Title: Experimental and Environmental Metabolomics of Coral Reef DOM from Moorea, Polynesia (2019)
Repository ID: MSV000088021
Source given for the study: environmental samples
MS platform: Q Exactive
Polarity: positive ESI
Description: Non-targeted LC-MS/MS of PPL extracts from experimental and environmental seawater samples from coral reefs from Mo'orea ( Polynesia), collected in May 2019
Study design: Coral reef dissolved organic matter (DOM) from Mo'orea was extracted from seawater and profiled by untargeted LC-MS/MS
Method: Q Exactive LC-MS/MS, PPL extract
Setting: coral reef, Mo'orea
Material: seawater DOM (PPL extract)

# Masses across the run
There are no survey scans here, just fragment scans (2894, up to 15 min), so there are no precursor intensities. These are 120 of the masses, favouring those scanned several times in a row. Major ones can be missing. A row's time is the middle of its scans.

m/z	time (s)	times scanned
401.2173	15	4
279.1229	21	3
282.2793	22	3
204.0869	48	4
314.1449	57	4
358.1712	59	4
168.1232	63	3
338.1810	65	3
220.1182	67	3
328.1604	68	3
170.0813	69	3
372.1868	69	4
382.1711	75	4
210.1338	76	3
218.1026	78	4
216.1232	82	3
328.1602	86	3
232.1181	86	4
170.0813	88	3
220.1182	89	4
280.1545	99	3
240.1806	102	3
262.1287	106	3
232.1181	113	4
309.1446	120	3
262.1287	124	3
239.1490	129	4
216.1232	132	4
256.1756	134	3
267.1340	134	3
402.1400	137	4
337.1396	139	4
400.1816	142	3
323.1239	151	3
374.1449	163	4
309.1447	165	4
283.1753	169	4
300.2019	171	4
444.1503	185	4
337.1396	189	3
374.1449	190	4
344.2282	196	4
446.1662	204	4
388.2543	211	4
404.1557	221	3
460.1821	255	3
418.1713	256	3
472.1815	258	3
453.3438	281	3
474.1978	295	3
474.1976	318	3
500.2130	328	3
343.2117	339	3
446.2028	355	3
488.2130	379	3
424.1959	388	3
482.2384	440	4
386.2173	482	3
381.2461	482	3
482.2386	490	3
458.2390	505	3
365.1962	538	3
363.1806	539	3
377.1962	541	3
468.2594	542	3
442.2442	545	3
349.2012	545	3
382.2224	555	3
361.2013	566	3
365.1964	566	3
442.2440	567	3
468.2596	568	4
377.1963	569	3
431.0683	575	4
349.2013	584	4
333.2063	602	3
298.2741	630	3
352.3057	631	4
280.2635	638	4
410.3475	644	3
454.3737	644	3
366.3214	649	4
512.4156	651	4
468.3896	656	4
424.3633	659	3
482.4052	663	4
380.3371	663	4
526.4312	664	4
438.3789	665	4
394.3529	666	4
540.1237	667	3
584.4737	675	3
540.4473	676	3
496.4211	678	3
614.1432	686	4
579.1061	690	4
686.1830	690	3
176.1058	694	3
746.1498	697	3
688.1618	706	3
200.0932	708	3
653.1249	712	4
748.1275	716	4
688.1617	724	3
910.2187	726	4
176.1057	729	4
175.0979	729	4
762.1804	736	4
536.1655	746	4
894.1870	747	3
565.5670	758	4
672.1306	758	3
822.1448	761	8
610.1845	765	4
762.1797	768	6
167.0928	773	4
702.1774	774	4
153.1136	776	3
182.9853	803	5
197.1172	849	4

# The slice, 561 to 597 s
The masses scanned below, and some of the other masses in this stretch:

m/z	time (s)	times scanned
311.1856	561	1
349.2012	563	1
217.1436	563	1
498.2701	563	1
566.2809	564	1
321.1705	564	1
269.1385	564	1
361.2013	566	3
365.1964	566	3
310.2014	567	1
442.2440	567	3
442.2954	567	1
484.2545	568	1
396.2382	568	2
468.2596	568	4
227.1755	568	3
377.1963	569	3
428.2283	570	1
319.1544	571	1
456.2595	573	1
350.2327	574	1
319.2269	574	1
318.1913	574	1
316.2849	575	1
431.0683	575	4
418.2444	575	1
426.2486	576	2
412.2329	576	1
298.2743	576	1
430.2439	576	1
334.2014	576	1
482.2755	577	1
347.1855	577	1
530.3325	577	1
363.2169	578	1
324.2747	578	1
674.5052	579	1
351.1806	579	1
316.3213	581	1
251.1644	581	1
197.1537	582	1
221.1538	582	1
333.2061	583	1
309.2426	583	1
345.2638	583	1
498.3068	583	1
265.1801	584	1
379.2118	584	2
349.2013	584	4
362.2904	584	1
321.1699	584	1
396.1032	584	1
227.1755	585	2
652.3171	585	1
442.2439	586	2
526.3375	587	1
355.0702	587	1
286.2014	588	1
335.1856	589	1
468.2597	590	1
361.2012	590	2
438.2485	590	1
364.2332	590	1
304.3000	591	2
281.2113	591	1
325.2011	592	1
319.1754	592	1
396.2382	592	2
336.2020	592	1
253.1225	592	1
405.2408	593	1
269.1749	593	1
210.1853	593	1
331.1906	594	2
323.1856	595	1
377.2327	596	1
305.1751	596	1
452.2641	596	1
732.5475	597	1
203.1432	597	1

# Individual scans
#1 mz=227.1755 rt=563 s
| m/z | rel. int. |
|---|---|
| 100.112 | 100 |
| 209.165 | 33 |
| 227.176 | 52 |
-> The ion is C12H23N2O2+. Estimated probability 1.00.
Peak formulas, by exact mass:
- m/z 100.112 C6H14N+ loss of C6H9NO2
- m/z 209.165 C12H21N2O+ loss of H2O
- m/z 227.176 C12H23N2O2+ (precursor)

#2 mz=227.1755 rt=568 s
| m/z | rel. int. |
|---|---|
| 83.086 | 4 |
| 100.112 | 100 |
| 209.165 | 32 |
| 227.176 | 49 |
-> The ion is C12H23N2O2+. Estimated probability 1.00.
Peak formulas, by exact mass:
- m/z 83.086 C6H11+ loss of C6H12N2O2
- m/z 100.112 C6H14N+ loss of C6H9NO2
- m/z 209.165 C12H21N2O+ loss of H2O
- m/z 227.176 C12H23N2O2+ (precursor)

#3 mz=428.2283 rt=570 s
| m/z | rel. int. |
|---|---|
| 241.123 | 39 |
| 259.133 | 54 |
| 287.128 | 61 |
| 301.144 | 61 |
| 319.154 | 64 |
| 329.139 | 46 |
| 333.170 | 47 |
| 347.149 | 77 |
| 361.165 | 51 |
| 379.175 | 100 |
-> C21H34NO8+; most likely C21H30O8 as [M+NH4]+. No structure assigned. Estimated probability 0.96.
Peak formulas, by exact mass:
- m/z 301.144 C18H21O4+
- m/z 319.154 C18H23O5+
- m/z 329.139 C19H21O5+
- m/z 333.170 C19H25O5+
- m/z 347.149 C19H23O6+
- m/z 361.165 C20H25O6+
- m/z 379.175 C20H27O7+

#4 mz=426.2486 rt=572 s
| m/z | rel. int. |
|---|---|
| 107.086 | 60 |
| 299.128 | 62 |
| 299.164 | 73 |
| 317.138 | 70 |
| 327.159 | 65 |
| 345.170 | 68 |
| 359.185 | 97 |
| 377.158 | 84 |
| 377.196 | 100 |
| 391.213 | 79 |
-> C22H36NO7+; most likely C22H32O7 as [M+NH4]+. No structure assigned. Estimated probability 0.91.
Peak formulas, by exact mass:
- m/z 107.086 C8H11+
- m/z 299.164 C19H23O3+
- m/z 327.159 C20H23O4+
- m/z 345.170 C20H25O5+
- m/z 359.185 C21H27O5+
- m/z 377.196 C21H29O6+
- m/z 391.213 C22H31O6+ loss of H2O + NH3

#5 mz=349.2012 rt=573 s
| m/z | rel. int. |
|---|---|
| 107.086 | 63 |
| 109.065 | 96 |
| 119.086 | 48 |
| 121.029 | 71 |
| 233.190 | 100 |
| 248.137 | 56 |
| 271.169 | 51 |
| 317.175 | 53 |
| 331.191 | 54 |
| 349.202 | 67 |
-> The ion is C20H29O5+. Estimated probability 1.00.
Peak formulas, by exact mass:
- m/z 107.086 C8H11+
- m/z 109.065 C7H9O+
- m/z 119.086 C9H11+
- m/z 121.029 C7H5O2+
- m/z 233.190 C16H25O+ loss of C4H4O4
- m/z 271.169 C18H23O2+ loss of C2H6O3
- m/z 317.175 C19H25O4+ loss of CH4O
- m/z 331.191 C20H27O4+ loss of H2O
- m/z 349.202 C20H29O5+ (precursor)

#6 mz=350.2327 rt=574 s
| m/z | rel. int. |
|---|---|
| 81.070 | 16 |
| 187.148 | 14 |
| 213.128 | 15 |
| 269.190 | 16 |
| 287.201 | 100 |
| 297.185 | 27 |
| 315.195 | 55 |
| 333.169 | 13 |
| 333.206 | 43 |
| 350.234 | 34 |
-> C20H32NO4+; most likely C20H28O4 as [M+NH4]+. No structure assigned. Estimated probability 0.97.
Peak formulas, by exact mass:
- m/z 81.070 C6H9+
- m/z 187.148 C14H19+ loss of C6H13NO4
- m/z 269.190 C19H25O+
- m/z 287.201 C19H27O2+ loss of CH5NO2
- m/z 297.185 C20H25O2+ loss of 2 H2O + NH3
- m/z 315.195 C20H27O3+ loss of H2O + NH3
- m/z 333.206 C20H29O4+ loss of NH3
- m/z 350.234 C20H32NO4+ (precursor)

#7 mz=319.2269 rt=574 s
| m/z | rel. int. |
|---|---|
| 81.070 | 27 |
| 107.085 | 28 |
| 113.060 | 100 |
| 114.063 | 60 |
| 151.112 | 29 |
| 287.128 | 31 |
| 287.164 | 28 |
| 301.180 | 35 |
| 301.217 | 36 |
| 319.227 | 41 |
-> The ion is C20H31O3+. Estimated probability 1.00.
Peak formulas, by exact mass:
- m/z 81.070 C6H9+
- m/z 107.085 C8H11+
- m/z 113.060 C6H9O2+
- m/z 151.112 C10H15O+ loss of C10H16O2
- m/z 301.217 C20H29O2+ loss of H2O
- m/z 319.227 C20H31O3+ (precursor)

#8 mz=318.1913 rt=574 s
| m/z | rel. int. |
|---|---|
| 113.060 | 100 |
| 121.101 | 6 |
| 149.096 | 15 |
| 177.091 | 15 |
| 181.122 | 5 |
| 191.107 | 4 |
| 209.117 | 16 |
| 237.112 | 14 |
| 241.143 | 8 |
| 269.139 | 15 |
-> C15H28NO6+; most likely C15H24O6 as [M+NH4]+. No structure assigned. Estimated probability 0.96.
Peak formulas, by exact mass:
- m/z 113.060 C6H9O2+
- m/z 121.101 C9H13+ loss of C6H15NO6
- m/z 149.096 C10H13O+
- m/z 181.122 C11H17O2+ loss of C4H11NO4
- m/z 191.107 C12H15O2+
- m/z 209.117 C12H17O3+
- m/z 237.112 C13H17O4+
- m/z 241.143 C13H21O4+ loss of C2H7NO2
- m/z 269.139 C14H21O5+

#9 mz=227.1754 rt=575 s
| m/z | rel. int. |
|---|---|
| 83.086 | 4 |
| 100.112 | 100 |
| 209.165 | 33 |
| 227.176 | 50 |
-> The ion is C12H23N2O2+. Estimated probability 1.00.
Peak formulas, by exact mass:
- m/z 83.086 C6H11+ loss of C6H12N2O2
- m/z 100.112 C6H14N+ loss of C6H9NO2
- m/z 209.165 C12H21N2O+ loss of H2O
- m/z 227.176 C12H23N2O2+ (precursor)

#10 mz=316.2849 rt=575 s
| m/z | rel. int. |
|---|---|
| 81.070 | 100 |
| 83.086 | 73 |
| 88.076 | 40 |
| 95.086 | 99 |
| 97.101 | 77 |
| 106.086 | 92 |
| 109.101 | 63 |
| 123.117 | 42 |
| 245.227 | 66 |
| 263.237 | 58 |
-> The ion is C18H38NO3+. Estimated probability 0.99.
Peak formulas, by exact mass:
- m/z 81.070 C6H9+
- m/z 83.086 C6H11+
- m/z 95.086 C7H11+
- m/z 97.101 C7H13+
- m/z 109.101 C8H13+
- m/z 123.117 C9H15+
- m/z 245.227 C18H29+
- m/z 263.237 C18H31O+ loss of 2 H2O + NH3

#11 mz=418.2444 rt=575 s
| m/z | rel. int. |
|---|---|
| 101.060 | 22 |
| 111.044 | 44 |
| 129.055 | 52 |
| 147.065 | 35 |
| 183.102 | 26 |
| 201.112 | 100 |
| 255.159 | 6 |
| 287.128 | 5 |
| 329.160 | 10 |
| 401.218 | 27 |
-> The ion is C20H36NO8+. Estimated probability 1.00.
Peak formulas, by exact mass:
- m/z 101.060 C5H9O2+
- m/z 111.044 C6H7O2+
- m/z 129.055 C6H9O3+
- m/z 147.065 C6H11O4+
- m/z 183.102 C10H15O3+
- m/z 201.112 C10H17O4+
- m/z 255.159 C14H23O4+ loss of C6H13NO4
- m/z 287.128 C17H19O4+
- m/z 329.160 C16H25O7+ loss of C4H11NO
- m/z 401.218 C20H33O8+ loss of NH3

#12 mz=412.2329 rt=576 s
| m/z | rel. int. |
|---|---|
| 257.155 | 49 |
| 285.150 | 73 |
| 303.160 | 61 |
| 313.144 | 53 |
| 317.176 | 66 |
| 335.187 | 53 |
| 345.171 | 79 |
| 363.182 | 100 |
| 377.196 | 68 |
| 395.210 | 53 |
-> C21H34NO7+; most likely C21H30O7 as [M+NH4]+. No structure assigned. Estimated probability 0.94.
Peak formulas, by exact mass:
- m/z 285.150 C18H21O3+
- m/z 303.160 C18H23O4+
- m/z 313.144 C19H21O4+
- m/z 317.176 C19H25O4+
- m/z 335.187 C19H27O5+ loss of C2H7NO2
- m/z 345.171 C20H25O5+
- m/z 363.182 C20H27O6+
- m/z 377.196 C21H29O6+ loss of H2O + NH3

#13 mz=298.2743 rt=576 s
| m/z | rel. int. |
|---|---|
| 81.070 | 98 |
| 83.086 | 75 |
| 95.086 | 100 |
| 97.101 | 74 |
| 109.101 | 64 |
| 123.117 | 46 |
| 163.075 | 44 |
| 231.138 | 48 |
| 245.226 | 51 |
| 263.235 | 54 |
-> The ion is C18H36NO2+. Estimated probability 1.00.
Peak formulas, by exact mass:
- m/z 81.070 C6H9+
- m/z 83.086 C6H11+
- m/z 95.086 C7H11+
- m/z 97.101 C7H13+
- m/z 109.101 C8H13+ loss of C10H23NO2
- m/z 123.117 C9H15+ loss of C9H21NO2
- m/z 245.226 C18H29+ loss of 2 H2O + NH3

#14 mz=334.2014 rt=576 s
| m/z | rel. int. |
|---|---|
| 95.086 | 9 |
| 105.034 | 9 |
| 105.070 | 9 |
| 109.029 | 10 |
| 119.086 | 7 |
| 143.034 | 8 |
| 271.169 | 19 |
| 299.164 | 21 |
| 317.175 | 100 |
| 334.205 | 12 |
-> C19H28NO4+; most likely C19H24O4 as [M+NH4]+. No structure assigned. Estimated probability 0.96.
Peak formulas, by exact mass:
- m/z 95.086 C7H11+
- m/z 105.034 C7H5O+
- m/z 105.070 C8H9+
- m/z 109.029 C6H5O2+
- m/z 119.086 C9H11+
- m/z 143.034 C6H7O4+ loss of C13H21N
- m/z 271.169 C18H23O2+ loss of CH5NO2
- m/z 299.164 C19H23O3+ loss of H2O + NH3
- m/z 317.175 C19H25O4+ loss of NH3
- m/z 334.205 C19H28NO4+ (precursor)

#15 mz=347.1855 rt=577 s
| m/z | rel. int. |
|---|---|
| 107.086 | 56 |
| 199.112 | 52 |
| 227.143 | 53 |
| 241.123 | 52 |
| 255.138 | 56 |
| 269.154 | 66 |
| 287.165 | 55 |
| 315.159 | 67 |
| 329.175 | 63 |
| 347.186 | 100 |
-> The ion is C20H27O5+. Estimated probability 1.00.
Peak formulas, by exact mass:
- m/z 107.086 C8H11+
- m/z 199.112 C14H15O+ loss of C6H12O4
- m/z 227.143 C16H19O+ loss of C4H8O4
- m/z 241.123 C16H17O2+ loss of C4H10O3
- m/z 255.138 C17H19O2+ loss of C3H8O3
- m/z 269.154 C18H21O2+ loss of C2H6O3
- m/z 287.165 C18H23O3+ loss of C2H4O2
- m/z 315.159 C19H23O4+ loss of CH4O
- m/z 329.175 C20H25O4+ loss of H2O
- m/z 347.186 C20H27O5+ (precursor)

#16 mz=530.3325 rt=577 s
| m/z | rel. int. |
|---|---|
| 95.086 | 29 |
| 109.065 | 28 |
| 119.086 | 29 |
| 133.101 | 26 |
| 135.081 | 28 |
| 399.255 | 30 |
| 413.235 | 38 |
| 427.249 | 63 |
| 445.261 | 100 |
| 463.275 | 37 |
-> C27H48NO9+; most likely C27H44O9 as [M+NH4]+. No structure assigned. Estimated probability 0.92.
Peak formulas, by exact mass:
- m/z 95.086 C7H11+
- m/z 109.065 C7H9O+
- m/z 119.086 C9H11+
- m/z 133.101 C10H13+
- m/z 135.081 C9H11O+
- m/z 427.249 C26H35O5+

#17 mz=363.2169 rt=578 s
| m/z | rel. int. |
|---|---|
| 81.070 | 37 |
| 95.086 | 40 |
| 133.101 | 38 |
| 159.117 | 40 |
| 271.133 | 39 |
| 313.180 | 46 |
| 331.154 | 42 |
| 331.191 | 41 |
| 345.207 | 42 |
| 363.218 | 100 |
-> The ion is C21H31O5+. Estimated probability 0.99.
Peak formulas, by exact mass:
- m/z 81.070 C6H9+
- m/z 95.086 C7H11+
- m/z 133.101 C10H13+
- m/z 159.117 C12H15+
- m/z 313.180 C20H25O3+
- m/z 331.191 C20H27O4+ loss of CH4O
- m/z 345.207 C21H29O4+ loss of H2O
- m/z 363.218 C21H31O5+ (precursor)

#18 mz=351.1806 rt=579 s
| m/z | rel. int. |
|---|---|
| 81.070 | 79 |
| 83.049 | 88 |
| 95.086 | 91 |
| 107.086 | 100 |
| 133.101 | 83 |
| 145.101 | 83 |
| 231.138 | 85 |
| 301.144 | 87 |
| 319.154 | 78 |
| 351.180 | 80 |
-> The ion is C19H27O6+. A better scan would help confirm this. Estimated probability 0.92.
Peak formulas, by exact mass:
- m/z 81.070 C6H9+
- m/z 83.049 C5H7O+
- m/z 95.086 C7H11+
- m/z 107.086 C8H11+
- m/z 133.101 C10H13+
- m/z 145.101 C11H13+
- m/z 231.138 C15H19O2+ loss of C4H8O4
- m/z 301.144 C18H21O4+
- m/z 319.154 C18H23O5+ loss of CH4O
- m/z 351.180 C19H27O6+ (precursor)

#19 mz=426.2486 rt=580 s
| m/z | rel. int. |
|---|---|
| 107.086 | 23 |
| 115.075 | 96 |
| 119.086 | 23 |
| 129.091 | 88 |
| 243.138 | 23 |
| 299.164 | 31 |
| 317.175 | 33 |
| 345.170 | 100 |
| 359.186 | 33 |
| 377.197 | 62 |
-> C22H36NO7+; most likely C22H32O7 as [M+NH4]+. No structure assigned. Estimated probability 0.99.
Peak formulas, by exact mass:
- m/z 107.086 C8H11+
- m/z 115.075 C6H11O2+
- m/z 119.086 C9H11+
- m/z 129.091 C7H13O2+
- m/z 299.164 C19H23O3+
- m/z 317.175 C19H25O4+
- m/z 345.170 C20H25O5+
- m/z 359.186 C21H27O5+
- m/z 377.197 C21H29O6+

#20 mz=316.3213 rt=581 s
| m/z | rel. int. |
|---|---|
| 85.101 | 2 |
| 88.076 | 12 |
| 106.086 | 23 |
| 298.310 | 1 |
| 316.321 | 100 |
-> The ion is C19H42NO2+. Estimated probability 1.00.
Peak formulas, by exact mass:
- m/z 85.101 C6H13+
- m/z 298.310 C19H40NO+ loss of H2O
- m/z 316.321 C19H42NO2+ (precursor)

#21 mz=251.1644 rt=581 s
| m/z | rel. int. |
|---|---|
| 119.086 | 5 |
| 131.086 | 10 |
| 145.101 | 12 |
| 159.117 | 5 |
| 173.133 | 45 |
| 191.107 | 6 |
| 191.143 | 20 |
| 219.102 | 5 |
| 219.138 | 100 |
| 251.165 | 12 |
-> Level 3: related to the [M+H]+ ion of Methyl jasmonate, CCC=CCC1C(=O)CCC1CC(=O)OC, with +C2H2 (+26.0157 Da). Formula C15H22O3, [M+H]+. Suggests C2H2 more (two carbons and a double bond). Treat the relationship as a lead only.
Peak formulas, by exact mass:
- m/z 119.086 C9H11+ loss of C6H12O3
- m/z 131.086 C10H11+ loss of C5H12O3
- m/z 145.101 C11H13+ loss of C4H10O3
- m/z 159.117 C12H15+ loss of C3H8O3
- m/z 173.133 C13H17+ loss of C2H6O3
- m/z 191.107 C12H15O2+ loss of C3H8O
- m/z 191.143 C13H19O+ loss of C2H4O2
- m/z 219.138 C14H19O2+ loss of CH4O
- m/z 251.165 C15H23O3+ (precursor)

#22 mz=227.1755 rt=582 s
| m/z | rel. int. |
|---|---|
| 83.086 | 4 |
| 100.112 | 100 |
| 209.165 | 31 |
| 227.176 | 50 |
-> The ion is C12H23N2O2+. Estimated probability 1.00.
Peak formulas, by exact mass:
- m/z 83.086 C6H11+ loss of C6H12N2O2
- m/z 100.112 C6H14N+ loss of C6H9NO2
- m/z 209.165 C12H21N2O+ loss of H2O
- m/z 227.176 C12H23N2O2+ (precursor)

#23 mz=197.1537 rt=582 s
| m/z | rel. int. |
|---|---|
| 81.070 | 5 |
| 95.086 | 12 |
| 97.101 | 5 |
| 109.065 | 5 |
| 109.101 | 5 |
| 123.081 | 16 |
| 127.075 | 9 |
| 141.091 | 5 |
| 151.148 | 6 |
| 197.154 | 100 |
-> C12H21O2+; most likely C12H20O2 as [M+H]+. No structure assigned. Estimated probability 0.99.
Candidates for C12H20O2 [M+H]+, with the chance of each:
- 3,4,5-Trimethyl-5-pentyl-5H-furan-2-one, CCCCCC1(C)OC(=O)C(C)=C1C, p=0.09
- 2-hexyl-2,5-dimethylfuran-3-one, CCCCCCC1(C)OC(C)=CC1=O, p=0.04
- 4-hexyl-5,5-dimethylfuran-2-one, CCCCCCC1=CC(=O)OC1(C)C, p=0.03
- not listed, p=0.84
Peak formulas, by exact mass:
- m/z 81.070 C6H9+ loss of C6H12O2
- m/z 95.086 C7H11+ loss of C5H10O2
- m/z 97.101 C7H13+ loss of C5H8O2
- m/z 109.065 C7H9O+ loss of C5H12O
- m/z 109.101 C8H13+ loss of C4H8O2
- m/z 123.081 C8H11O+ loss of C4H10O
- m/z 127.075 C7H11O2+ loss of C5H10
- m/z 141.091 C8H13O2+ loss of C4H8
- m/z 151.148 C11H19+ loss of CH2O2
- m/z 197.154 C12H21O2+ (precursor)

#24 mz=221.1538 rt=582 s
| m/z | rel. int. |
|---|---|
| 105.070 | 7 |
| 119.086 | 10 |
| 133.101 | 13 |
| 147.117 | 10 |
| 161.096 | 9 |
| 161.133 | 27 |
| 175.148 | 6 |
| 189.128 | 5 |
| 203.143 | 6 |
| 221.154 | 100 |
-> The ion is C14H21O2+. Estimated probability 1.00.
Peak formulas, by exact mass:
- m/z 105.070 C8H9+ loss of C6H12O2
- m/z 119.086 C9H11+ loss of C5H10O2
- m/z 133.101 C10H13+ loss of C4H8O2
- m/z 147.117 C11H15+ loss of C3H6O2
- m/z 161.096 C11H13O+ loss of C3H8O
- m/z 161.133 C12H17+ loss of C2H4O2
- m/z 175.148 C13H19+ loss of CH2O2
- m/z 189.128 C13H17O+ loss of CH4O
- m/z 203.143 C14H19O+ loss of H2O
- m/z 221.154 C14H21O2+ (precursor)

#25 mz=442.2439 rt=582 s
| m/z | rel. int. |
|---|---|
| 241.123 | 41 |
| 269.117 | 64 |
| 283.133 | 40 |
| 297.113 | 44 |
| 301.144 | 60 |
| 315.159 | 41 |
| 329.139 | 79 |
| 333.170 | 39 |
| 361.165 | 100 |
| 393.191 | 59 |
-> C22H36NO8+; most likely C22H32O8 as [M+NH4]+. No structure assigned. Estimated probability 0.98.
Peak formulas, by exact mass:
- m/z 241.123 C16H17O2+
- m/z 315.159 C19H23O4+
- m/z 329.139 C19H21O5+
- m/z 333.170 C19H25O5+
- m/z 361.165 C20H25O6+
- m/z 393.191 C21H29O7+

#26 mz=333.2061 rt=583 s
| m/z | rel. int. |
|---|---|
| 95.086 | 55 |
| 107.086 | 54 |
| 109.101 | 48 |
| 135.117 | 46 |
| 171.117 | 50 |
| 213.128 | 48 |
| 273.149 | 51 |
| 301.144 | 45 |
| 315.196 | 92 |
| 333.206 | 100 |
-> The ion is C20H29O4+. Estimated probability 1.00.
Peak formulas, by exact mass:
- m/z 95.086 C7H11+
- m/z 107.086 C8H11+
- m/z 109.101 C8H13+
- m/z 135.117 C10H15+ loss of C10H14O4
- m/z 171.117 C13H15+ loss of C7H14O4
- m/z 213.128 C15H17O+ loss of C5H12O3
- m/z 273.149 C17H21O3+ loss of C3H8O
- m/z 315.196 C20H27O3+ loss of H2O
- m/z 333.206 C20H29O4+ (precursor)

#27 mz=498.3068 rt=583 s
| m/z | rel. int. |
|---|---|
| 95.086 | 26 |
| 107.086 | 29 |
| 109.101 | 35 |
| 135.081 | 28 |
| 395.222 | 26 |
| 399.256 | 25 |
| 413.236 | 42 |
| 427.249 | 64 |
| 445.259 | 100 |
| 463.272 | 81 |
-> C26H44NO8+; most likely C26H40O8 as [M+NH4]+. No structure assigned. Estimated probability 0.98.
Peak formulas, by exact mass:
- m/z 95.086 C7H11+
- m/z 107.086 C8H11+
- m/z 109.101 C8H13+
- m/z 135.081 C9H11O+
- m/z 395.222 C25H31O4+
- m/z 427.249 C26H35O5+
- m/z 445.259 C26H37O6+ loss of 2 H2O + NH3

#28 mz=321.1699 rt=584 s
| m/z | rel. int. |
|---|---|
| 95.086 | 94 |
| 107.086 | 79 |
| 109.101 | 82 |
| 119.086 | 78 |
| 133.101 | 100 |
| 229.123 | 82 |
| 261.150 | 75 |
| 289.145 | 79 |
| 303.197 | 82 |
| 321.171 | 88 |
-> The ion is C18H25O5+. Estimated probability 1.00.
Peak formulas, by exact mass:
- m/z 95.086 C7H11+
- m/z 107.086 C8H11+
- m/z 109.101 C8H13+
- m/z 119.086 C9H11+
- m/z 133.101 C10H13+ loss of C8H12O5
- m/z 229.123 C15H17O2+ loss of C3H8O3
- m/z 261.150 C16H21O3+ loss of C2H4O2
- m/z 289.145 C17H21O4+ loss of CH4O
- m/z 321.171 C18H25O5+ (precursor)

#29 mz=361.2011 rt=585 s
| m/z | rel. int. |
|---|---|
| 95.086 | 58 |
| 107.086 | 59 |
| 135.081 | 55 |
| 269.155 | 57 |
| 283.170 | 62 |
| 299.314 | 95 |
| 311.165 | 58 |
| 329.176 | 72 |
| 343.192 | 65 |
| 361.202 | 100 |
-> The ion is C21H29O5+. Estimated probability 1.00.
Peak formulas, by exact mass:
- m/z 95.086 C7H11+
- m/z 107.086 C8H11+
- m/z 135.081 C9H11O+
- m/z 269.155 C18H21O2+ loss of C3H8O3
- m/z 283.170 C19H23O2+ loss of C2H6O3
- m/z 311.165 C20H23O3+
- m/z 329.176 C20H25O4+ loss of CH4O
- m/z 343.192 C21H27O4+ loss of H2O
- m/z 361.202 C21H29O5+ (precursor)

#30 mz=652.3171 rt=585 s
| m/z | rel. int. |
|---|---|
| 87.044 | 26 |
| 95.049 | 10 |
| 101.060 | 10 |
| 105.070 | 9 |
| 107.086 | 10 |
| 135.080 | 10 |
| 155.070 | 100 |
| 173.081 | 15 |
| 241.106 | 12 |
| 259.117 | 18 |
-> C29H50NO15+; most likely C29H46O15 as [M+NH4]+. No structure assigned. Estimated probability 0.93.
Peak formulas, by exact mass:
- m/z 87.044 C4H7O2+
- m/z 95.049 C6H7O+
- m/z 101.060 C5H9O2+
- m/z 105.070 C8H9+
- m/z 107.086 C8H11+
- m/z 135.080 C9H11O+
- m/z 155.070 C8H11O3+
- m/z 173.081 C8H13O4+

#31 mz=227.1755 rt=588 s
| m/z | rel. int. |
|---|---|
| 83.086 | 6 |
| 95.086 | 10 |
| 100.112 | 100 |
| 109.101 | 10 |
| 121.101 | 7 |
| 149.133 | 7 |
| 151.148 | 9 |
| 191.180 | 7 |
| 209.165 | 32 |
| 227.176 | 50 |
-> The ion is C12H23N2O2+. Estimated probability 0.97.
Peak formulas, by exact mass:
- m/z 83.086 C6H11+ loss of C6H12N2O2
- m/z 95.086 C7H11+ loss of C5H12N2O2
- m/z 100.112 C6H14N+ loss of C6H9NO2
- m/z 109.101 C8H13+ loss of C4H10N2O2
- m/z 121.101 C9H13+ loss of C3H10N2O2
- m/z 149.133 C11H17+ loss of CH6N2O2
- m/z 151.148 C11H19+ loss of CH4N2O2
- m/z 209.165 C12H21N2O+ loss of H2O
- m/z 227.176 C12H23N2O2+ (precursor)

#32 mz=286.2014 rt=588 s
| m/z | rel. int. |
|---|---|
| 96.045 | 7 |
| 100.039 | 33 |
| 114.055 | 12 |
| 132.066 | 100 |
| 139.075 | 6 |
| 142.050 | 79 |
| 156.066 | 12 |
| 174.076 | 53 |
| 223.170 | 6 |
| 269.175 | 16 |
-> The ion is C15H28NO4+. Estimated probability 0.97.
Peak formulas, by exact mass:
- m/z 96.045 C5H6NO+ loss of C10H22O3
- m/z 100.039 C4H6NO2+ loss of C11H22O2
- m/z 114.055 C5H8NO2+ loss of C10H20O2
- m/z 132.066 C5H10NO3+ loss of C10H18O
- m/z 139.075 C8H11O2+ loss of C7H17NO2
- m/z 142.050 C6H8NO3+ loss of C9H20O
- m/z 156.066 C7H10NO3+ loss of C8H18O
- m/z 174.076 C7H12NO4+ loss of C8H16
- m/z 223.170 C14H23O2+ loss of CH5NO2
- m/z 269.175 C15H25O4+ loss of NH3

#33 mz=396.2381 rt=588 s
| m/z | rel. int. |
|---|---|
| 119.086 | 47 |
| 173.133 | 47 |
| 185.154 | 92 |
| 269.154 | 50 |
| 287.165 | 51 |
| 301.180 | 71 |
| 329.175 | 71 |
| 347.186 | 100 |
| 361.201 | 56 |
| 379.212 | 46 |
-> C21H34NO6+; most likely C21H30O6 as [M+NH4]+. No structure assigned. Estimated probability 0.97.
Peak formulas, by exact mass:
- m/z 119.086 C9H11+
- m/z 173.133 C13H17+
- m/z 185.154 C11H21O2+
- m/z 269.154 C18H21O2+
- m/z 287.165 C18H23O3+
- m/z 301.180 C19H25O3+
- m/z 329.175 C20H25O4+
- m/z 347.186 C20H27O5+
- m/z 361.201 C21H29O5+ loss of H2O + NH3
- m/z 379.212 C21H31O6+ loss of NH3

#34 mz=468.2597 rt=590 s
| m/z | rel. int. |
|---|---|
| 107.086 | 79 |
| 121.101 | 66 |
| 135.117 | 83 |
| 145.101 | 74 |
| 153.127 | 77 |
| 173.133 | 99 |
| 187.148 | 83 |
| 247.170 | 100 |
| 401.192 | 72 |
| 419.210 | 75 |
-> C24H38NO8+; most likely C24H34O8 as [M+NH4]+. No structure assigned. Estimated probability 0.99.
Candidates for C24H34O8 [M+NH4]+, with the chance of each:
- Nigakilactone E, COC1=CC(C)C2CC3OC(=O)CC4C(C)(O)C(OC)C(OC(C)=O)C(C2(C)C1=O)C34C, p=0.10
- COC(=O)C12CCCC3(C(OC)OC1OC)C1CC4(OC)OC(=O)C=C4C(C)C1CCC23 (in silico), p=0.05
- not listed, p=0.85
Peak formulas, by exact mass:
- m/z 107.086 C8H11+
- m/z 121.101 C9H13+
- m/z 135.117 C10H15+
- m/z 145.101 C11H13+
- m/z 153.127 C10H17O+
- m/z 173.133 C13H17+
- m/z 187.148 C14H19+
- m/z 247.170 C16H23O2+

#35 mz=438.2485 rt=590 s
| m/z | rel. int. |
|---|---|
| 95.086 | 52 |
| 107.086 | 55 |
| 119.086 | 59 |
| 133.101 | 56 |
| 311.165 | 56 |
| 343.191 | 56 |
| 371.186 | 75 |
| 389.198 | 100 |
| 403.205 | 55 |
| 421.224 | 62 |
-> C23H36NO7+; most likely C23H32O7 as [M+NH4]+. No structure assigned. Estimated probability 0.98.
Peak formulas, by exact mass:
- m/z 95.086 C7H11+
- m/z 107.086 C8H11+
- m/z 119.086 C9H11+
- m/z 133.101 C10H13+
- m/z 311.165 C20H23O3+
- m/z 343.191 C21H27O4+
- m/z 371.186 C22H27O5+
- m/z 421.224 C23H33O7+ loss of NH3

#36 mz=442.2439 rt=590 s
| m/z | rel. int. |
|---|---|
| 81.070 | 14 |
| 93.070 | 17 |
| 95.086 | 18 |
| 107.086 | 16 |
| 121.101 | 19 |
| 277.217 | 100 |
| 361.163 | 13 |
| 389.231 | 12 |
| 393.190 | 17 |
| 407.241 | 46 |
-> Tentative composition C22H36NO8+. Estimated probability 0.79.
Peak formulas, by exact mass:
- m/z 81.070 C6H9+
- m/z 93.070 C7H9+
- m/z 95.086 C7H11+
- m/z 107.086 C8H11+
- m/z 121.101 C9H13+
- m/z 277.217 C18H29O2+ loss of C4H7NO6
- m/z 393.190 C21H29O7+

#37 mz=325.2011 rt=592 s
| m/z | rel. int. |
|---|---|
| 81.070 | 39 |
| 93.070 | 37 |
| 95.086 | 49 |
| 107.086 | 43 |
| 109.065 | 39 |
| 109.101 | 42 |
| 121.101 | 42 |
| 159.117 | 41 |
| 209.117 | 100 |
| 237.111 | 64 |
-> C18H29O5+; most likely C18H28O5 as [M+H]+. No structure assigned. Estimated probability 0.79.
Peak formulas, by exact mass:
- m/z 81.070 C6H9+
- m/z 93.070 C7H9+
- m/z 95.086 C7H11+
- m/z 107.086 C8H11+
- m/z 109.065 C7H9O+
- m/z 109.101 C8H13+
- m/z 121.101 C9H13+
- m/z 159.117 C12H15+ loss of C6H14O5
- m/z 209.117 C12H17O3+ loss of C6H12O2

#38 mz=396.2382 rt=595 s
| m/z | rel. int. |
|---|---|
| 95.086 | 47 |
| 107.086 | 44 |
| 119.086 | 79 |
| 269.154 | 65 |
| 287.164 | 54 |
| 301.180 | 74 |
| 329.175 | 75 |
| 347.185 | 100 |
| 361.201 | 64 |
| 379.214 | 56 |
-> C21H34NO6+; most likely C21H30O6 as [M+NH4]+. No structure assigned. Estimated probability 0.98.
Peak formulas, by exact mass:
- m/z 95.086 C7H11+
- m/z 107.086 C8H11+
- m/z 119.086 C9H11+
- m/z 269.154 C18H21O2+
- m/z 287.164 C18H23O3+
- m/z 301.180 C19H25O3+
- m/z 329.175 C20H25O4+
- m/z 347.185 C20H27O5+
- m/z 361.201 C21H29O5+ loss of H2O + NH3

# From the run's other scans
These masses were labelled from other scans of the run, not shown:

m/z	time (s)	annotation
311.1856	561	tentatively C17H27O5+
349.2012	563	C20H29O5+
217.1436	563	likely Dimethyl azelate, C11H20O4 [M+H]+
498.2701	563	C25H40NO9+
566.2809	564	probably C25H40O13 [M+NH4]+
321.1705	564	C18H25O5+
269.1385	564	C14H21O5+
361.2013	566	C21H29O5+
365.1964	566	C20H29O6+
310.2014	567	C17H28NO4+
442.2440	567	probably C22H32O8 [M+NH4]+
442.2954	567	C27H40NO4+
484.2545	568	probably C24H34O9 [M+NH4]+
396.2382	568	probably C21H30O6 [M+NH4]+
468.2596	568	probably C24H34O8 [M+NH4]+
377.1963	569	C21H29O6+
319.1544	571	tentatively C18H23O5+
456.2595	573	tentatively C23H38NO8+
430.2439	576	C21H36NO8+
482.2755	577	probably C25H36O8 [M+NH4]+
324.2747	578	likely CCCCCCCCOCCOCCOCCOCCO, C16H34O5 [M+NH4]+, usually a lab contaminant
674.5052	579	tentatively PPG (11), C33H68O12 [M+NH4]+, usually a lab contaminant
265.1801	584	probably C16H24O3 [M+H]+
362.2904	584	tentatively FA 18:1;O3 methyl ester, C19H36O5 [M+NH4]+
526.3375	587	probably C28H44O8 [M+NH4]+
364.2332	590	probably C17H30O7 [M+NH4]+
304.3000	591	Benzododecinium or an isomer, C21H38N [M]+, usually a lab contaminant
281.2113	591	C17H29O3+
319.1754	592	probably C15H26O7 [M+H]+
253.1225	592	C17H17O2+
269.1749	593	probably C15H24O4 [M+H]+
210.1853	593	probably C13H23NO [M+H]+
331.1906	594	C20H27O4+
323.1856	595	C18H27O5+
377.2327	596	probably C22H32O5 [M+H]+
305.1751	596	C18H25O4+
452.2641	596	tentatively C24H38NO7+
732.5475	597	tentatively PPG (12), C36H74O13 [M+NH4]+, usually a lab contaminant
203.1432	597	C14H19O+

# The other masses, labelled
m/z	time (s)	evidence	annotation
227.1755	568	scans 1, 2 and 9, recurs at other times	C12H23N2O2+ (perhaps background, or a peak's tail)
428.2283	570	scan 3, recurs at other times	probably C21H30O8 [M+NH4]+ (perhaps background, or a peak's tail)
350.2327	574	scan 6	probably C20H28O4 [M+NH4]+
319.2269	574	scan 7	C20H31O3+
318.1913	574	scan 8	probably C15H24O6 [M+NH4]+
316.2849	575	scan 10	C18H38NO3+
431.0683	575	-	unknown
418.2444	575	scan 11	C20H36NO8+
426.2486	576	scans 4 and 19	probably C22H32O7 [M+NH4]+
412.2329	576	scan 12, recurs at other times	probably C21H30O7 [M+NH4]+ (perhaps background, or a peak's tail)
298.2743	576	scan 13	C18H36NO2+
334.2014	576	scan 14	probably C19H24O4 [M+NH4]+
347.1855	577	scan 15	C20H27O5+
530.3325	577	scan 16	probably C27H44O9 [M+NH4]+
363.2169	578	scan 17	C21H31O5+
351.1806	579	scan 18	probably C19H27O6+
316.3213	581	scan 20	C19H42NO2+
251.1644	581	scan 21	probably C15H22O3 [M+H]+
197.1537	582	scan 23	probably C12H20O2 [M+H]+
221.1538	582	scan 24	C14H21O2+
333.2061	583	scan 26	C20H29O4+
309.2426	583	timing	probably [M+H-2H2O]+ of the molecule that gives 362.2904 (tentatively FA 18:1;O3 methyl ester)
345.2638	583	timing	probably [M+H]+ of the molecule that gives 362.2904 (tentatively FA 18:1;O3 methyl ester)
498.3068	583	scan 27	probably C26H40O8 [M+NH4]+
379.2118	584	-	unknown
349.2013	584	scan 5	C20H29O5+
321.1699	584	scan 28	C18H25O5+
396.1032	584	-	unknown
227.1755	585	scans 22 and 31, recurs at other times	C12H23N2O2+ (perhaps background, or a peak's tail)
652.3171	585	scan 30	probably C29H46O15 [M+NH4]+
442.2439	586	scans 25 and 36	probably C22H32O8 [M+NH4]+
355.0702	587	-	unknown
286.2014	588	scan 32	C15H28NO4+
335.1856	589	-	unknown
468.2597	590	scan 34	probably C24H34O8 [M+NH4]+
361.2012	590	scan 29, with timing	probably [M+H-H2O]+ of the molecule that gives 396.2382 (C21H30O6)
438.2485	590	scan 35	probably C23H32O7 [M+NH4]+
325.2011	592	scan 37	probably C18H28O5 [M+H]+
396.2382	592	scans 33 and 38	probably C21H30O6 [M+NH4]+
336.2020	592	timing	probably [M+NH4]+ of the molecule that gives 319.1754 (C15H26O7)
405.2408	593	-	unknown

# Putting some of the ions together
- At 584 s, 3 masses probably come from one molecule, tentatively FA 18:1;O3 methyl ester (C19H36O5): 362.2904 [M+NH4]+, 345.2638 [M+H]+ and 309.2426 [M+H-2H2O]+.
- At 592 s, 2 masses probably come from one molecule, C15H26O7: 319.1754 [M+H]+ and 336.2020 [M+NH4]+.
- At 592 s, 2 masses probably come from one molecule, C21H30O6: 396.2382 [M+NH4]+ and 361.2012 [M+H-H2O]+.